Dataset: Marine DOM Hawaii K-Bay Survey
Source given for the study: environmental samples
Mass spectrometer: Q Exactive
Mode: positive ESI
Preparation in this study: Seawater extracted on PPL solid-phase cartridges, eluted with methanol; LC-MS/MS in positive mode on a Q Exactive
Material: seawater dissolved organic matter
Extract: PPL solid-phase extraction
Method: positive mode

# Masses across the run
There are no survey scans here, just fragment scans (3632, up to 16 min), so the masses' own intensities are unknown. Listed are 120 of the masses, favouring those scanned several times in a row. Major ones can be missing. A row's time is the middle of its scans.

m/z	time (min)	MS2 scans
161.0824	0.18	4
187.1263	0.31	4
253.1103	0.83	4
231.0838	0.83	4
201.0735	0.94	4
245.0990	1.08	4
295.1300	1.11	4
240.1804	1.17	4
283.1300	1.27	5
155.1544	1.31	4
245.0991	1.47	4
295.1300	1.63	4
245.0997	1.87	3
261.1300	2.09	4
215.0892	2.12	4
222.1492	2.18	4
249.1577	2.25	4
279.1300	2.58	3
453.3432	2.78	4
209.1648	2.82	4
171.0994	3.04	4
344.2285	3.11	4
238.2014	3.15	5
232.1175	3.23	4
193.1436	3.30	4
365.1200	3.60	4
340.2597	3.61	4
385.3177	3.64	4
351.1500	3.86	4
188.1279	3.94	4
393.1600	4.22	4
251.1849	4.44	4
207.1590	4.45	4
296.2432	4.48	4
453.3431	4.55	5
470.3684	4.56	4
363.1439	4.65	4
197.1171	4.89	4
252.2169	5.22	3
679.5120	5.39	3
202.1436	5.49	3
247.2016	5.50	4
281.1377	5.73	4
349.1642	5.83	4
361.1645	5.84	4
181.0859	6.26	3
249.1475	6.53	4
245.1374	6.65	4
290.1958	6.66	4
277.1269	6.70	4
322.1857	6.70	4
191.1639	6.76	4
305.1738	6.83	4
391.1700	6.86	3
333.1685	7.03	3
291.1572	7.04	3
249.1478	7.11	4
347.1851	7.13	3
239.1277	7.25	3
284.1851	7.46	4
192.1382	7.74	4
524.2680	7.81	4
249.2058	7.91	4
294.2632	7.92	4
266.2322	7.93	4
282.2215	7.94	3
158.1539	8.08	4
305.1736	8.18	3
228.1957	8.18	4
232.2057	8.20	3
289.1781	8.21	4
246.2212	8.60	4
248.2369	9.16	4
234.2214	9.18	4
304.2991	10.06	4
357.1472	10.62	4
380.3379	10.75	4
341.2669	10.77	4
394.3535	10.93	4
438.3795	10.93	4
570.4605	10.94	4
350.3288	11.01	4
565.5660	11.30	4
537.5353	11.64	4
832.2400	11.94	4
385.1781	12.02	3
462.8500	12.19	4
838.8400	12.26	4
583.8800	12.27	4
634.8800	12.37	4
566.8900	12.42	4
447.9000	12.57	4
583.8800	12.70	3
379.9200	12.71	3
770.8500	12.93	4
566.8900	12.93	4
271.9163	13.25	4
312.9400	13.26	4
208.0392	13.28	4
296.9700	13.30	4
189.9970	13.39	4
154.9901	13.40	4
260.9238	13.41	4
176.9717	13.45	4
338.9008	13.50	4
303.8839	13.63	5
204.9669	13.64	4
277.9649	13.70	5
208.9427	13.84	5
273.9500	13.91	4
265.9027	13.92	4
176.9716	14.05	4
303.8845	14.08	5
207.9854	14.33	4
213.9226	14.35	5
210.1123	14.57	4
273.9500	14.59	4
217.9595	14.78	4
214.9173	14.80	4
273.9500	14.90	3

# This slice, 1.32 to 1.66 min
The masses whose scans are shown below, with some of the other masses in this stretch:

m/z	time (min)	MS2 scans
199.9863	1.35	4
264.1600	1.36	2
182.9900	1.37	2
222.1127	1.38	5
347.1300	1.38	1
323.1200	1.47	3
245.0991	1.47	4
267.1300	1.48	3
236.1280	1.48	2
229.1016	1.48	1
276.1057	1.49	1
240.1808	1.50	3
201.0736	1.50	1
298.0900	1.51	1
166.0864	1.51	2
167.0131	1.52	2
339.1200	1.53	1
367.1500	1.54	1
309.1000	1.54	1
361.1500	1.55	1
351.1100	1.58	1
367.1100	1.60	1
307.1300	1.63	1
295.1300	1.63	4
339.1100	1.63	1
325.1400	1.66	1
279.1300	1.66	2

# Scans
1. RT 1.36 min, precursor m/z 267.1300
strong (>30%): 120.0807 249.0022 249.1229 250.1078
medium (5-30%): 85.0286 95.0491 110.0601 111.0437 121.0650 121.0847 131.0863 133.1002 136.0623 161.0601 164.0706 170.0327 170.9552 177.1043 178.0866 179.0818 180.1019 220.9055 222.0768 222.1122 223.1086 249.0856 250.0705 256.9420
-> Low-mass fragments fit 85.0286 C4H5O2+.

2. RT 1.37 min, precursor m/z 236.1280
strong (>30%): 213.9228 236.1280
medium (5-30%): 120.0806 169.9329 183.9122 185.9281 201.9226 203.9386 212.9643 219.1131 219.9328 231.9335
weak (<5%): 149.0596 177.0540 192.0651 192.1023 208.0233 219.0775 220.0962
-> Best ion formula, uncertain: C13H18NO3+. This spectrum alone may not be enough to confirm it. Much of the strong signal is not assigned to this ion.

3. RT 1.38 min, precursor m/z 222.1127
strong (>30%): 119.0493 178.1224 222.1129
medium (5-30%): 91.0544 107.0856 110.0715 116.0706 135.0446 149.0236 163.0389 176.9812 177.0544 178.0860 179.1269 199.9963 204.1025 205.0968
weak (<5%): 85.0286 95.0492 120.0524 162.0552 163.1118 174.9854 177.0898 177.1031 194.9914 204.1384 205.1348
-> Neutral losses: H2O to 204.1025, CO2 to 178.1224, C2H7N to 177.0544, C3H9N to 163.0389. Peaks explained: 178.1224 C11H16NO+, 163.0389 C9H7O3+, 149.0236 C8H5O3+, 135.0446 C8H7O2+, 119.0493 C8H7O+, 91.0544 C7H7+. Best ion formula, uncertain: C12H16NO3+.

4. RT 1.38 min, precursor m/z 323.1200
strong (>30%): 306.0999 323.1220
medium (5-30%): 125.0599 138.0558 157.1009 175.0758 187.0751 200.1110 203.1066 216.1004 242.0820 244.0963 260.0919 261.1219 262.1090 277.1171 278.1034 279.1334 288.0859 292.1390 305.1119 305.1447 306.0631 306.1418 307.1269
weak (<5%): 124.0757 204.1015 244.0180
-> Low-mass fragments fit 157.1009 C12H13+, 138.0558 C7H8NO2+.

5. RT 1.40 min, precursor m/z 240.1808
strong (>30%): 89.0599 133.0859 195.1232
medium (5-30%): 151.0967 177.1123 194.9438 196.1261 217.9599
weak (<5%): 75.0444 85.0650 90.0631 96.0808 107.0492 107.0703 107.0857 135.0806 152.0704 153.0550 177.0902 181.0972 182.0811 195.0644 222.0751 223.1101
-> Neutral losses: C2H7N to 195.1232. Peaks explained: 195.1232 C8H19O5+, 89.0599 C4H9O2+. [M+NH4]+ of C10H22O5, probably 3,6,9,12-Tetraoxatetradecan-1-ol, CCOCCOCCOCCOCCO.
Candidates for C10H22O5 [M+NH4]+, with the chance of each:
  3,6,9,12-Tetraoxatetradecan-1-ol, CCOCCOCCOCCOCCO: 70%
  none of these: 30%

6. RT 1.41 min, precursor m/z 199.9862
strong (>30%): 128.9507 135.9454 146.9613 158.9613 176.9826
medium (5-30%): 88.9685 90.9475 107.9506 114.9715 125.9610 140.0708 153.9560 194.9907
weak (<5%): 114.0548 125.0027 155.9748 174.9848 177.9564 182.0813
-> Likely inorganic or metal-containing ion.

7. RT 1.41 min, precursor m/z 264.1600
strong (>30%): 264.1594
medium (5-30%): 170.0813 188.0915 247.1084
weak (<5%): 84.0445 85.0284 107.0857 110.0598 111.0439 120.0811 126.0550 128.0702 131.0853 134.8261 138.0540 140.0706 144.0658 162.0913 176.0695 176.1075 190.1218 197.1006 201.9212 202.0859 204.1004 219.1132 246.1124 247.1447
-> Best ion formula, uncertain: C15H22NO3+. This spectrum alone may not be enough to confirm it.

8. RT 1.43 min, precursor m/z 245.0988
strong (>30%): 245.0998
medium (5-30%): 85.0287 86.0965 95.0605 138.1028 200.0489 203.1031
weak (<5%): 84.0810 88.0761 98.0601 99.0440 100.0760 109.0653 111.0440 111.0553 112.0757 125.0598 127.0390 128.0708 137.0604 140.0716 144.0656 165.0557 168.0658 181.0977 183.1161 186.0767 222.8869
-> Low-mass fragments fit 109.0653 C7H9O+.

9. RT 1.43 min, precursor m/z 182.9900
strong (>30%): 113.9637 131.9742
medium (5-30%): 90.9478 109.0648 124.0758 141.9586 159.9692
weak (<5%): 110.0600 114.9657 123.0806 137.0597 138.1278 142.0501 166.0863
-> Likely inorganic or metal-containing ion. A better scan would help confirm this.

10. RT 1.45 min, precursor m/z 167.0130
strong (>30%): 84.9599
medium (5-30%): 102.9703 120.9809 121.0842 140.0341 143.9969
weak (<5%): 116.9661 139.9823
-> Likely calcium adduct ion: CaC5H7N2O2+.

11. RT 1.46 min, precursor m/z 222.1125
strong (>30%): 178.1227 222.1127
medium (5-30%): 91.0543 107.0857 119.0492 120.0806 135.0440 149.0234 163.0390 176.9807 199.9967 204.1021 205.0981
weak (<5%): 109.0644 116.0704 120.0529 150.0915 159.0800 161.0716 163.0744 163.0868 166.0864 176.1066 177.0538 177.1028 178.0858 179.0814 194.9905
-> Neutral losses: H2O to 204.1021, CO2 to 178.1227, C3H9N to 163.0390. Peaks explained: 178.1227 C11H16NO+, 163.0390 C9H7O3+, 149.0234 C8H5O3+, 135.0440 C8H7O2+, 119.0492 C8H7O+, 91.0543 C7H7+. Best ion formula, uncertain: C12H16NO3+.

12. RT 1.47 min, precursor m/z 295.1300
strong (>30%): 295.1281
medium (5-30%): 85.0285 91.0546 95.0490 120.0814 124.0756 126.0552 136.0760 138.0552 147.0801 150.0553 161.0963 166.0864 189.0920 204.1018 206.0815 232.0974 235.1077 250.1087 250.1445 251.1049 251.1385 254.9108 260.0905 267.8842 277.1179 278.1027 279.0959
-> Neutral losses: NH3 to 278.1027, CH3NO to 250.1087, C5H7NO3 to 166.0864. Fragments: 278.1027 C14H16NO5+, 277.1179 C14H17N2O4+. C14H19N2O5+; most likely C14H18N2O5 as [M+H]+. No structure assigned.

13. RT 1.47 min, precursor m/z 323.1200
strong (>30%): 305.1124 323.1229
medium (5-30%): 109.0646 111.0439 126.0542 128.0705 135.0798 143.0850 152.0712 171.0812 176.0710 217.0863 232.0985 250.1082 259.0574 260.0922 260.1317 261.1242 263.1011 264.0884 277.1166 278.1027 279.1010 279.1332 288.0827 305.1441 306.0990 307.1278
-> Neutral losses: H2O + NH3 to 288.0827. Low-mass fragments fit 152.0712 C8H10NO2+, 143.0850 C11H11+.

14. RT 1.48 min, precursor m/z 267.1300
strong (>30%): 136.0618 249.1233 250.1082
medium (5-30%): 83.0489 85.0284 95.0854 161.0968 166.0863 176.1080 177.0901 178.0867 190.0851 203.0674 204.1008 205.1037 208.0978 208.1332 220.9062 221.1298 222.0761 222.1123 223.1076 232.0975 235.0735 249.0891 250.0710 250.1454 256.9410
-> Low-mass fragments fit 95.0854 C7H11+, 85.0284 C4H5O2+.

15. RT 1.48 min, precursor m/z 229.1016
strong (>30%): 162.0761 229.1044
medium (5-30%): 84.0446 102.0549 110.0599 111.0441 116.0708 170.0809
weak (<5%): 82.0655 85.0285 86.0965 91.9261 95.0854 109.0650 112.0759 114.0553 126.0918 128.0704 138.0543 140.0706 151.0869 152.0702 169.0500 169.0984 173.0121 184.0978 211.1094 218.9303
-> Low-mass fragments fit 116.0708 C5H10NO2+, 102.0549 C4H8NO2+, 86.0965 C5H12N+, 84.0446 C4H6NO+, 82.0655 C5H8N+. Possible markers: 84.0446 (glutamate or glutamine fragment).

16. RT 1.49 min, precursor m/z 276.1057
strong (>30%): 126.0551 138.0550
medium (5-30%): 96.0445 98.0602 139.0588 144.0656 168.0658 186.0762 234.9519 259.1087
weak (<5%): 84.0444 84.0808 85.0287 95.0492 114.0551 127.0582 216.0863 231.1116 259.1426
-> Assigned ions: 186.0762 C8H12NO4+, 168.0658 C8H10NO3+, 144.0656 C6H10NO3+, 138.0550 C7H8NO2+, 126.0551 C6H8NO2+, 98.0602 C5H8NO+. [M+H-H2O]+ of C11H19NO8, probably N-Acetylmuramic Acid, CC(=O)NC1C(O)OC(CO)C(O)C1OC(C)C(=O)O.
Candidates, with the chance of each:
  N-Acetylmuramic Acid, CC(=O)NC1C(O)OC(CO)C(O)C1OC(C)C(=O)O as [M+H-H2O]+: 73%
  CC(O)=NC1C2OCC(O2)C(O)C1OC(C)C(=O)O as [M+H]+: 13%
  none of these: 14%

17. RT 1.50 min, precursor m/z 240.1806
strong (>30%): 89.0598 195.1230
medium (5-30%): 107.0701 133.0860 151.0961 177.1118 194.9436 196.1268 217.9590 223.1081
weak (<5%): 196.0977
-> Neutral losses: C2H7N to 195.1230. Fragments: 195.1230 C8H19O5+, 177.1118 C8H17O4+, 89.0598 C4H9O2+. [M+NH4]+ of C10H22O5, probably 3,6,9,12-Tetraoxatetradecan-1-ol, CCOCCOCCOCCOCCO.
Candidates for C10H22O5 [M+NH4]+, with the chance of each:
  3,6,9,12-Tetraoxatetradecan-1-ol, CCOCCOCCOCCOCCO: 71%
  none of these: 29%

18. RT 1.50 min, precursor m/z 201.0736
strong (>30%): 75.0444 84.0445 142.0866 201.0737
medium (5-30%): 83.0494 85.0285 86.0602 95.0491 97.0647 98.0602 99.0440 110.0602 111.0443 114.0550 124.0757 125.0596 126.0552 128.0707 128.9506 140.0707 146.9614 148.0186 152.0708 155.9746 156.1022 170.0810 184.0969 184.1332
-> Assigned ions: 125.0596 C7H9O2+, 111.0443 C6H7O2+, 99.0440 C5H7O2+, 85.0285 C4H5O2+, 83.0494 C5H7O+, 75.0444 C3H7O2+. Best ion formula, uncertain: C7H14NaO5+. Much of the strong signal is not assigned to this ion.

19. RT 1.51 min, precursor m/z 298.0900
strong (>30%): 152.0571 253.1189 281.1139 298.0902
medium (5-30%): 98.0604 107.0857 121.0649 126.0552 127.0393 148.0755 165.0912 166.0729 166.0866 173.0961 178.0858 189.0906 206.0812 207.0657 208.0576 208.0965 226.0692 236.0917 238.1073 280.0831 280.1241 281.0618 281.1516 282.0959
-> Ion formula C11H17NNaO7+; adduct and structure open. Another ion of the same compound would help confirm this.

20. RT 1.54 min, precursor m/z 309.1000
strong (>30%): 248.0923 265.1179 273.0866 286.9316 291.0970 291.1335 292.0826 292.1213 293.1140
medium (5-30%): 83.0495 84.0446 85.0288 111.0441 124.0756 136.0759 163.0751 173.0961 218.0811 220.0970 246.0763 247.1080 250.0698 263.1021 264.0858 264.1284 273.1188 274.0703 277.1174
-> Low-mass fragments fit 85.0288 C4H5O2+, 84.0446 C4H6NO+.

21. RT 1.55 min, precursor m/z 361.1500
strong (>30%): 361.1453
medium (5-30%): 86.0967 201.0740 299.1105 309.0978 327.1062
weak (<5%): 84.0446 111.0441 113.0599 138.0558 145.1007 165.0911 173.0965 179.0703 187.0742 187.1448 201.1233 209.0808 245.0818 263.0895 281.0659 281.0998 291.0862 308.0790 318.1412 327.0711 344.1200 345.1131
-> Low-mass fragments fit 145.1007 C11H13+, 138.0558 C7H8NO2+, 86.0967 C5H12N+, 84.0446 C4H6NO+. Possible markers: 86.0967 (leucine or isoleucine immonium), 84.0446 (glutamate or glutamine fragment).

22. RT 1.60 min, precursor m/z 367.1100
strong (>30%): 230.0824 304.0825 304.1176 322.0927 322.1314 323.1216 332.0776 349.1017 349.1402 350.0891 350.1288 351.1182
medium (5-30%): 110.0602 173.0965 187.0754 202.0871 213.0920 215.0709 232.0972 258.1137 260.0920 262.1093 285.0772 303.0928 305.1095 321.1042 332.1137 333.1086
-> Likely metal adduct ion.

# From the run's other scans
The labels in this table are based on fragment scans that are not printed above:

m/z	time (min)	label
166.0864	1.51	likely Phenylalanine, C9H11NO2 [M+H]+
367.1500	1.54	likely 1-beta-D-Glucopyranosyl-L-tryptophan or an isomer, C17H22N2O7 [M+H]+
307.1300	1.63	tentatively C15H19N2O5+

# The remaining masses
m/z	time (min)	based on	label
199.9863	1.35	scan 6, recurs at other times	probably an inorganic or metal-containing ion (perhaps background, or a peak's tail)
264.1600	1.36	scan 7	tentatively C15H22NO3+
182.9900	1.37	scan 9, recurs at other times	probably an inorganic or metal-containing ion (perhaps background, or a peak's tail)
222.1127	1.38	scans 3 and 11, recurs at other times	tentatively C12H16NO3+ (perhaps background, or a peak's tail)
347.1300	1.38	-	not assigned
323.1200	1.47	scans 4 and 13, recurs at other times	not assigned (perhaps background, or a peak's tail)
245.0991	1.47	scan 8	not assigned
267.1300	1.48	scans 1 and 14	not assigned
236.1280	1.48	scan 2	tentatively C13H18NO3+ (the spectrum may be mixed)
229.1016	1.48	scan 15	not assigned
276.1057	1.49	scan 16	likely N-Acetylmuramic Acid, C11H19NO8 [M+H-H2O]+
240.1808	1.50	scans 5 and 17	likely 3,6,9,12-Tetraoxatetradecan-1-ol, C10H22O5 [M+NH4]+, usually a lab contaminant
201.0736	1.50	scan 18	tentatively C7H14NaO5+ (the spectrum may be mixed)
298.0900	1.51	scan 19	probably C11H17NNaO7+
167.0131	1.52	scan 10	probably a calcium adduct ion
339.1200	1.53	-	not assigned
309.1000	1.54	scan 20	not assigned
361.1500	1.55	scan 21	not assigned
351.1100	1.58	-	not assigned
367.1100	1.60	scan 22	probably a metal adduct ion
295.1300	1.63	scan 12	probably C14H18N2O5 [M+H]+
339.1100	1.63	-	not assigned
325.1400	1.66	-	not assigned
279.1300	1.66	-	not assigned